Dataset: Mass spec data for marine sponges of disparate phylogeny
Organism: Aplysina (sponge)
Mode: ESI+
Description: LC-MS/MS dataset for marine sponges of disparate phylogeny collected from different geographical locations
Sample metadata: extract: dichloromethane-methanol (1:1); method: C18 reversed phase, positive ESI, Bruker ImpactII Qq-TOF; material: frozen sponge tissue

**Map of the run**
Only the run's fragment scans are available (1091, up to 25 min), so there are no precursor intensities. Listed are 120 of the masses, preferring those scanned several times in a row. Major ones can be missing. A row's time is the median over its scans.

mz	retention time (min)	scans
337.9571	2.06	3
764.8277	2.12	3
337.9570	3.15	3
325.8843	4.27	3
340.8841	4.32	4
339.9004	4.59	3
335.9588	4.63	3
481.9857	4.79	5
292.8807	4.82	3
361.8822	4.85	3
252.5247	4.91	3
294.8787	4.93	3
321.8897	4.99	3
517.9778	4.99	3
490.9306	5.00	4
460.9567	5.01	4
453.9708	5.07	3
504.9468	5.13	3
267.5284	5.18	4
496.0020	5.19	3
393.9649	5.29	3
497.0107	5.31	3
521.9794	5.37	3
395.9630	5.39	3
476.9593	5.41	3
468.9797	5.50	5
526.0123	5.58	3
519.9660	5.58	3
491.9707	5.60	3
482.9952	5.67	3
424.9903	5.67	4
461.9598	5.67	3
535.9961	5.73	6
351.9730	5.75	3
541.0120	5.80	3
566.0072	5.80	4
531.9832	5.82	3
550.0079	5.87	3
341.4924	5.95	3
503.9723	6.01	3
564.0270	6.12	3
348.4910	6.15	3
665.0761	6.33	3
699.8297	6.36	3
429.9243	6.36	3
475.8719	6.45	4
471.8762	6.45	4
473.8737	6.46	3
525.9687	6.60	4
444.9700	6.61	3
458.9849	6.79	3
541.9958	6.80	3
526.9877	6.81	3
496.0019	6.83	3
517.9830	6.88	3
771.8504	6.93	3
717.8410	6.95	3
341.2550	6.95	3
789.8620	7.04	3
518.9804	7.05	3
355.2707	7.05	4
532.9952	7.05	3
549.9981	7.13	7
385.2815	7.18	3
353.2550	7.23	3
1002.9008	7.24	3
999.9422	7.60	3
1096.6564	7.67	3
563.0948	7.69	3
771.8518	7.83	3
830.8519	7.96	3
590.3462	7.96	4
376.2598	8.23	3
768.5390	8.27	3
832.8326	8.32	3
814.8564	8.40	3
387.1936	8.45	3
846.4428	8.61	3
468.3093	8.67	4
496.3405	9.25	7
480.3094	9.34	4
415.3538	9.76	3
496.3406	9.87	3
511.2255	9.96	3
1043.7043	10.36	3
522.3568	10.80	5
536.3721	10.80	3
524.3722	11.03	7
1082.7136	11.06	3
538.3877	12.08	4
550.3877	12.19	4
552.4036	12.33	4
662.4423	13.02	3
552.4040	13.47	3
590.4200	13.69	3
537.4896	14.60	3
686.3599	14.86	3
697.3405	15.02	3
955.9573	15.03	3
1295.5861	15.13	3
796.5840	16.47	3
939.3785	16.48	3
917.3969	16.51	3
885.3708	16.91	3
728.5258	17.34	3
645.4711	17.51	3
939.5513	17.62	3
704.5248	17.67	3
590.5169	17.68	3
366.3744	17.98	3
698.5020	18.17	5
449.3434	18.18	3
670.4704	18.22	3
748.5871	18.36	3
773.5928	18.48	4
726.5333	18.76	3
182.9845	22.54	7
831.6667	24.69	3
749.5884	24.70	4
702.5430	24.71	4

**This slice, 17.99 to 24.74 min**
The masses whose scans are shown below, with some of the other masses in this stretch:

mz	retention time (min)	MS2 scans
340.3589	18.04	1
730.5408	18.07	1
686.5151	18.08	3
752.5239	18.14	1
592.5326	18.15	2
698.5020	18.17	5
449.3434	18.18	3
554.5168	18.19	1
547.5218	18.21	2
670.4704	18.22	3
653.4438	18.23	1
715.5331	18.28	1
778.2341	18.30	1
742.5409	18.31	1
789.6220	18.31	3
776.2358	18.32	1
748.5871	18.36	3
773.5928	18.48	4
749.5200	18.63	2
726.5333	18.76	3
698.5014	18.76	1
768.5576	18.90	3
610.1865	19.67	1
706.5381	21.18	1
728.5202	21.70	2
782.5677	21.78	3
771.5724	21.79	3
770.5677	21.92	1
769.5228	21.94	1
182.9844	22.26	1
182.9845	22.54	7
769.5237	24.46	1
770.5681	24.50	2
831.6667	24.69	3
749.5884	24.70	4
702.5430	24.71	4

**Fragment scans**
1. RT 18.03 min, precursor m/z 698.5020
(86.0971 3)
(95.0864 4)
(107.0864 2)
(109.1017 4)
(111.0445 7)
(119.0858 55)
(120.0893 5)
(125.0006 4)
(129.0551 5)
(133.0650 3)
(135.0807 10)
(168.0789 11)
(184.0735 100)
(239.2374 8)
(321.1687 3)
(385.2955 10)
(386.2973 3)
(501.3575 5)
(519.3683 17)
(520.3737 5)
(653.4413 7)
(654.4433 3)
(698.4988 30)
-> Small ions: 129.0551 C6H9O3+, 119.0858 C9H11+, 111.0445 C6H7O2+.

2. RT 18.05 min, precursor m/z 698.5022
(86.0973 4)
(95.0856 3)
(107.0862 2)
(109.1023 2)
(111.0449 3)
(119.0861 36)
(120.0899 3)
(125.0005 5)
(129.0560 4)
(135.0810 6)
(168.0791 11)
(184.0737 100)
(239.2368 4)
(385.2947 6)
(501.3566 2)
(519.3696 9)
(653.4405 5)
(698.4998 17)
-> Candidate ion formulas, none certain: C42H68NO7+, score 0.50. Top candidate: [M+H]+ of C42H67NO7. Under C42H68NO7+: assigned product ions: 653.4405 C40H61O7+, 519.3696 C31H51O6+, 385.2947 C22H41O5+, 135.0810 C9H11O+, 119.0861 C9H11+.

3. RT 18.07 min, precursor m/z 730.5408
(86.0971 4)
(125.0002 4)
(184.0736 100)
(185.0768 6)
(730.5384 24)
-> Fragments are those of a phosphatidylcholine. Mass fits PC 32:2, C40H76NO8P, as [M+H]+. Sum composition; the individual chains are not resolved.
Assigned peaks:
- 86.0971: C5H12N+
- 184.0736: C5H15NO4P+
- 730.5384: precursor

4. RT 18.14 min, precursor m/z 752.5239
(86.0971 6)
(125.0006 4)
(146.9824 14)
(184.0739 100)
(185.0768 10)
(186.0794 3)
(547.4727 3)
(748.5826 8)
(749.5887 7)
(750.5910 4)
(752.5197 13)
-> Comes out with scan 3, and the two masses fit one molecule, C40H76NO8P, as [M+H]+ there and [M+Na]+ here. Going by this scan only: [M+H]+ of PC 34:5, C42H74NO8P. (p = 0.96).
Assigned peaks:
- 86.0971: C5H12N+
- 125.0006: C2H6O4P+
- 184.0739: C5H15NO4P+
- 752.5197: precursor

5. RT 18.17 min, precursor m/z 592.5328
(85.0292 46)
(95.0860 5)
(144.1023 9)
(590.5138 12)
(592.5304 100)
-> A weak lead: CAR 30:2, C37H69NO4, [M+H]+. (p = 0.74).
Assigned peaks:
- 85.0292: C4H5O2+
- 95.0860: C7H11+
- 144.1023: C7H14NO2+
- 592.5304: precursor

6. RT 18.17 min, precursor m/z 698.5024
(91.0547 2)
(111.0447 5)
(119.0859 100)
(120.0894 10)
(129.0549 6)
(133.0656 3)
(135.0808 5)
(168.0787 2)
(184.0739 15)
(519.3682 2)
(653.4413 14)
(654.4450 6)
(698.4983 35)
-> Candidate ion formulas, none certain: C42H68NO7+, score 0.45. Small ions: 129.0549 C6H9O3+, 119.0859 C9H11+.

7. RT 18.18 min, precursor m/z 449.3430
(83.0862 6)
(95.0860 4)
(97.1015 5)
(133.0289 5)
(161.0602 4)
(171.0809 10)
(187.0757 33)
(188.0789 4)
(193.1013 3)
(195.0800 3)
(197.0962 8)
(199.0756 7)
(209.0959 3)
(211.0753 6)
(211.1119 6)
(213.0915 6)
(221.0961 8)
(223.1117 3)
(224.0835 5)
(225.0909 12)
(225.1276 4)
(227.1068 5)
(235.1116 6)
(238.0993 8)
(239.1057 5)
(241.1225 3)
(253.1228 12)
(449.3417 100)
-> Best ion formula, uncertain: C31H45O2+. (p = 0.88).
Assigned peaks:
- 83.0862: C6H11+
- 95.0860: C7H11+
- 97.1015: C7H13+
- 133.0289: C8H5O2+
- 161.0602: C10H9O2+
- 171.0809: C12H11O+
- 187.0757: C12H11O2+
- 193.1013: C15H13+
- 195.0800: C14H11O+
- 197.0962: C14H13O+
- 199.0756: C13H11O2+
- 209.0959: C15H13O+
- 211.0753: C14H11O2+
- 211.1119: C15H15O+
- 213.0915: C14H13O2+
- 221.0961: C16H13O+
- 223.1117: C16H15O+
- 224.0835: C15H12O2+•
- 225.0909: C15H13O2+
- 225.1276: C16H17O+
- 227.1068: C15H15O2+
- 235.1116: C17H15O+
- 238.0993: C16H14O2+•
- 241.1225: C16H17O2+
- 253.1228: C17H17O2+
- 449.3417: precursor

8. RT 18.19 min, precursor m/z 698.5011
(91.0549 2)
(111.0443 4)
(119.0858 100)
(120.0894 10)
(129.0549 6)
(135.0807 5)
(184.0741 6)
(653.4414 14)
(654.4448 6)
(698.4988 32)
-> Candidate ion formulas, none certain: C42H68NO7+, score 0.75. Top candidate: [M+H]+ of C42H67NO7. Under C42H68NO7+: peaks explained: 653.4414 C40H61O7+, 135.0807 C9H11O+, 129.0549 C6H9O3+, 119.0858 C9H11+, 111.0443 C6H7O2+. Losses from the precursor: C2H7N to 653.4414.

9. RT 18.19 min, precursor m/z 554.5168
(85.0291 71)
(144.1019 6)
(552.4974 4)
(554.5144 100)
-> Ion formula C34H68NO4+; adduct and structure open. (p = 0.99).
Assigned peaks:
- 85.0291: C4H5O2+
- 144.1019: C7H14NO2+
- 554.5144: precursor

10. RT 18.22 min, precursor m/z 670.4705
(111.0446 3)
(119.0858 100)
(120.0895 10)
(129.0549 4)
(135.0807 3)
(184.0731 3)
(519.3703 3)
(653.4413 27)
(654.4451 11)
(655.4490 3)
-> Best ion formula, uncertain: C40H64NO7+. (p = 0.77).
Assigned peaks:
- 119.0858: C9H11+
- 129.0549: C6H9O3+
- 653.4413: C40H61O7+ loss of NH3

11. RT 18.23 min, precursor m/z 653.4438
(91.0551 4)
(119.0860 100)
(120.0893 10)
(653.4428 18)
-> Best ion formula, uncertain: C40H61O7+. This ion alone may not settle the call. (p = 0.75).
Assigned peaks:
- 119.0860: C9H11+
- 653.4428: precursor

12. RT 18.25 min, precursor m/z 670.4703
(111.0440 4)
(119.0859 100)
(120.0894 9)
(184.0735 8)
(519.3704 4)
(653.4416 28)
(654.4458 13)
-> Best ion formula, uncertain: C40H64NO7+. (p = 0.77).
Assigned peaks:
- 111.0440: C6H7O2+
- 119.0859: C9H11+
- 519.3704: C31H51O6+
- 653.4416: C40H61O7+ loss of NH3

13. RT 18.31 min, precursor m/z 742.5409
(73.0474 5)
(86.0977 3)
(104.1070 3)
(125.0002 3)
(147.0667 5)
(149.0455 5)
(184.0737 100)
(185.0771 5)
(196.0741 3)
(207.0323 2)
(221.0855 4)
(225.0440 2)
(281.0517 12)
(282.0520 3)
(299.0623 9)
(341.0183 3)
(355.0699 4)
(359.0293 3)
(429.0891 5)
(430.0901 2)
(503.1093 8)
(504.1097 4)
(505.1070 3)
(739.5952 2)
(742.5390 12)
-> Ion formula C41H77NO8P+; adduct and structure open. (p = 0.93).
Assigned peaks:
- 149.0455: C5H9O5+
- 184.0737: C5H15NO4P+
- 742.5390: precursor

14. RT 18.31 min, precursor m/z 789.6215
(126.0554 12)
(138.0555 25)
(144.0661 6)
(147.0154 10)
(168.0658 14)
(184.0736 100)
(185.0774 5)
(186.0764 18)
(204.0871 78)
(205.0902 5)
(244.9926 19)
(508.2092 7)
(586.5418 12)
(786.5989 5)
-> Losses from the precursor: C8H13NO5 to 586.5418. Small ions: 144.0661 C6H10NO3+, 138.0555 C7H8NO2+, 126.0554 C6H8NO2+.

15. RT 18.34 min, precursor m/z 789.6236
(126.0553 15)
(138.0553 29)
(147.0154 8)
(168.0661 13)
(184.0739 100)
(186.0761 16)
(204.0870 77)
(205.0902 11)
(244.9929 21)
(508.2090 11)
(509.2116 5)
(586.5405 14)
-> Losses from the precursor: C8H13NO5 to 586.5405. Small ions: 168.0661 C8H10NO3+, 138.0553 C7H8NO2+, 126.0553 C6H8NO2+.

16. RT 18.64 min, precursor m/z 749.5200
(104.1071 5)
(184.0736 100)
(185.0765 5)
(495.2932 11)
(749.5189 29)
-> A weak lead: SM 37:7;O3, C42H73N2O7P, [M+H]+. (p = 0.60).
Assigned peaks:
- 104.1071: C5H14NO+
- 184.0736: C5H15NO4P+
- 749.5189: precursor

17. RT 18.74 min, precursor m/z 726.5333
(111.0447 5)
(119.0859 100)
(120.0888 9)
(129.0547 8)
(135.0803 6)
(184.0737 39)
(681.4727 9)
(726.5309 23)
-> Small ions: 119.0859 C9H11+, 111.0447 C6H7O2+.

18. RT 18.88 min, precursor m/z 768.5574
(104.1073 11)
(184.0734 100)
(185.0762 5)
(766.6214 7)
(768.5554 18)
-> Likely formula C43H78NO8P ([M+H]+, ion C43H79NO8P+). (p = 0.90).
Assigned peaks:
- 104.1073: C5H14NO+
- 184.0734: C5H15NO4P+
- 768.5554: precursor

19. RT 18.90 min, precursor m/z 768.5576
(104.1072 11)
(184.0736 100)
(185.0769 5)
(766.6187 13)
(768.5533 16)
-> Best ion formula, uncertain: C43H79NO8P+.
Assigned peaks:
- 104.1072: C5H14NO+
- 184.0736: C5H15NO4P+
- 768.5533: precursor

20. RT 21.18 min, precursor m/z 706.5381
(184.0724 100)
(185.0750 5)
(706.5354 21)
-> Ion formula C38H77NO8P+; adduct and structure open. (p = 0.97)

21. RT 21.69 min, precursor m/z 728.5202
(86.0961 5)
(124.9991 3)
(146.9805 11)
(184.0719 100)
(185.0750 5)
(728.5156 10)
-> Best ion formula, uncertain: C38H76NNaO8P+. (p = 0.87).
Assigned peaks:
- 86.0961: C5H12N+
- 728.5156: precursor

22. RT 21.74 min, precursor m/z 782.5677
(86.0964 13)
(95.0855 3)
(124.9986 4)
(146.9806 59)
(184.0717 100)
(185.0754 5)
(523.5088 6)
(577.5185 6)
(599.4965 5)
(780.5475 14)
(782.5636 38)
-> Ion formula C42H82NNaO8P+; adduct and structure open. (p = 0.95).
Assigned peaks:
- 86.0964: C5H12N+
- 523.5088: C34H67O3+
- 782.5636: precursor

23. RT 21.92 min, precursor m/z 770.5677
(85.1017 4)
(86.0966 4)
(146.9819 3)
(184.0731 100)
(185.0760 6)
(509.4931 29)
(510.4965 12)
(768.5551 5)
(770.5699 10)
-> Likely formula C43H80NO8P ([M+H]+, ion C43H81NO8P+). (p = 0.72).
Assigned peaks:
- 86.0966: C5H12N+
- 184.0731: C5H15NO4P+
- 509.4931: C33H65O3+
- 770.5699: precursor

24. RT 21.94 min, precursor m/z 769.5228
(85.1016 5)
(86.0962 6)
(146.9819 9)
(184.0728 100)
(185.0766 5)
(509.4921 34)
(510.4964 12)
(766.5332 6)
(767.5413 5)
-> Small ions: 86.0962 C5H12N+, 85.1016 C6H13+.

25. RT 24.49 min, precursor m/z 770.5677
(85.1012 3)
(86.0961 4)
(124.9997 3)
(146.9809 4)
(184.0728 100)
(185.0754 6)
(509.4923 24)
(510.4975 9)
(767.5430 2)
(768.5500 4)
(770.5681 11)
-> Likely formula C43H80NO8P ([M+H]+, ion C43H81NO8P+). (p = 0.94). Likely class: Glycerophospholipids.
Assigned peaks:
- 184.0728: C5H15NO4P+
- 509.4923: C33H65O3+
- 770.5681: precursor

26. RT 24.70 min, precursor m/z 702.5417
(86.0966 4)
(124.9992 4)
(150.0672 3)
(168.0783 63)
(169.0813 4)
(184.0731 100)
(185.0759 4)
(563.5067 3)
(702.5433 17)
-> Ion formula C39H77NO7P+; adduct and structure open. (p = 0.99).
Assigned peaks:
- 124.9992: C2H6O4P+
- 168.0783: C5H15NO3P+
- 184.0731: C5H15NO4P+
- 702.5433: precursor

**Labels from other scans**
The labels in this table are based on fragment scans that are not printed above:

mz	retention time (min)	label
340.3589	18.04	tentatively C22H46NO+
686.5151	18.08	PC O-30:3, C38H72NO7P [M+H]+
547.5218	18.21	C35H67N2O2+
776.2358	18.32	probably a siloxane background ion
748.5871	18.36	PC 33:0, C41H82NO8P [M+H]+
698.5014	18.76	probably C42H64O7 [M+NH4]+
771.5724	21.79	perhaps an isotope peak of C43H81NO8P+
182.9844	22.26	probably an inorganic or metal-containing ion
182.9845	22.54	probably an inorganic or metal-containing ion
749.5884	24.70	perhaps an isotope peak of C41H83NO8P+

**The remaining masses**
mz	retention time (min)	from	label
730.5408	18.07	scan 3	PC 32:2, C40H76NO8P [M+H]+
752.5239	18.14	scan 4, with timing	PC 34:5, C42H74NO8P [M+H]+, though it may just be [M+Na]+ of the molecule that gives 730.5408 (PC 32:2)
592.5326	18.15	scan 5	tentatively CAR 30:2, C37H69NO4 [M+H]+
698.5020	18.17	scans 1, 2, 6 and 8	no label
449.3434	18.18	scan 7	tentatively C31H45O2+
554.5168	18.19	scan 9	C34H68NO4+
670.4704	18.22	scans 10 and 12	tentatively C40H64NO7+
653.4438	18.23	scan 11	tentatively C40H61O7+
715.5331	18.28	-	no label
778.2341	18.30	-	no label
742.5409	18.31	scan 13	C41H77NO8P+
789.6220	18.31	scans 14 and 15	no label
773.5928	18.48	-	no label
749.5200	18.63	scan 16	tentatively SM 37:7;O3, C42H73N2O7P [M+H]+
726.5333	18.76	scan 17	no label
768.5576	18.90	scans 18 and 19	probably C43H78NO8P [M+H]+
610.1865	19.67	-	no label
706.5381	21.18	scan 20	C38H77NO8P+
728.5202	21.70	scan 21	tentatively C38H76NNaO8P+
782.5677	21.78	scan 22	C42H82NNaO8P+
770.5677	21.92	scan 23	probably C43H80NO8P [M+H]+
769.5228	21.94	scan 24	no label
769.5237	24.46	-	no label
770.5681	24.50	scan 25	probably C43H80NO8P [M+H]+
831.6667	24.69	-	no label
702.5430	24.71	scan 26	C39H77NO7P+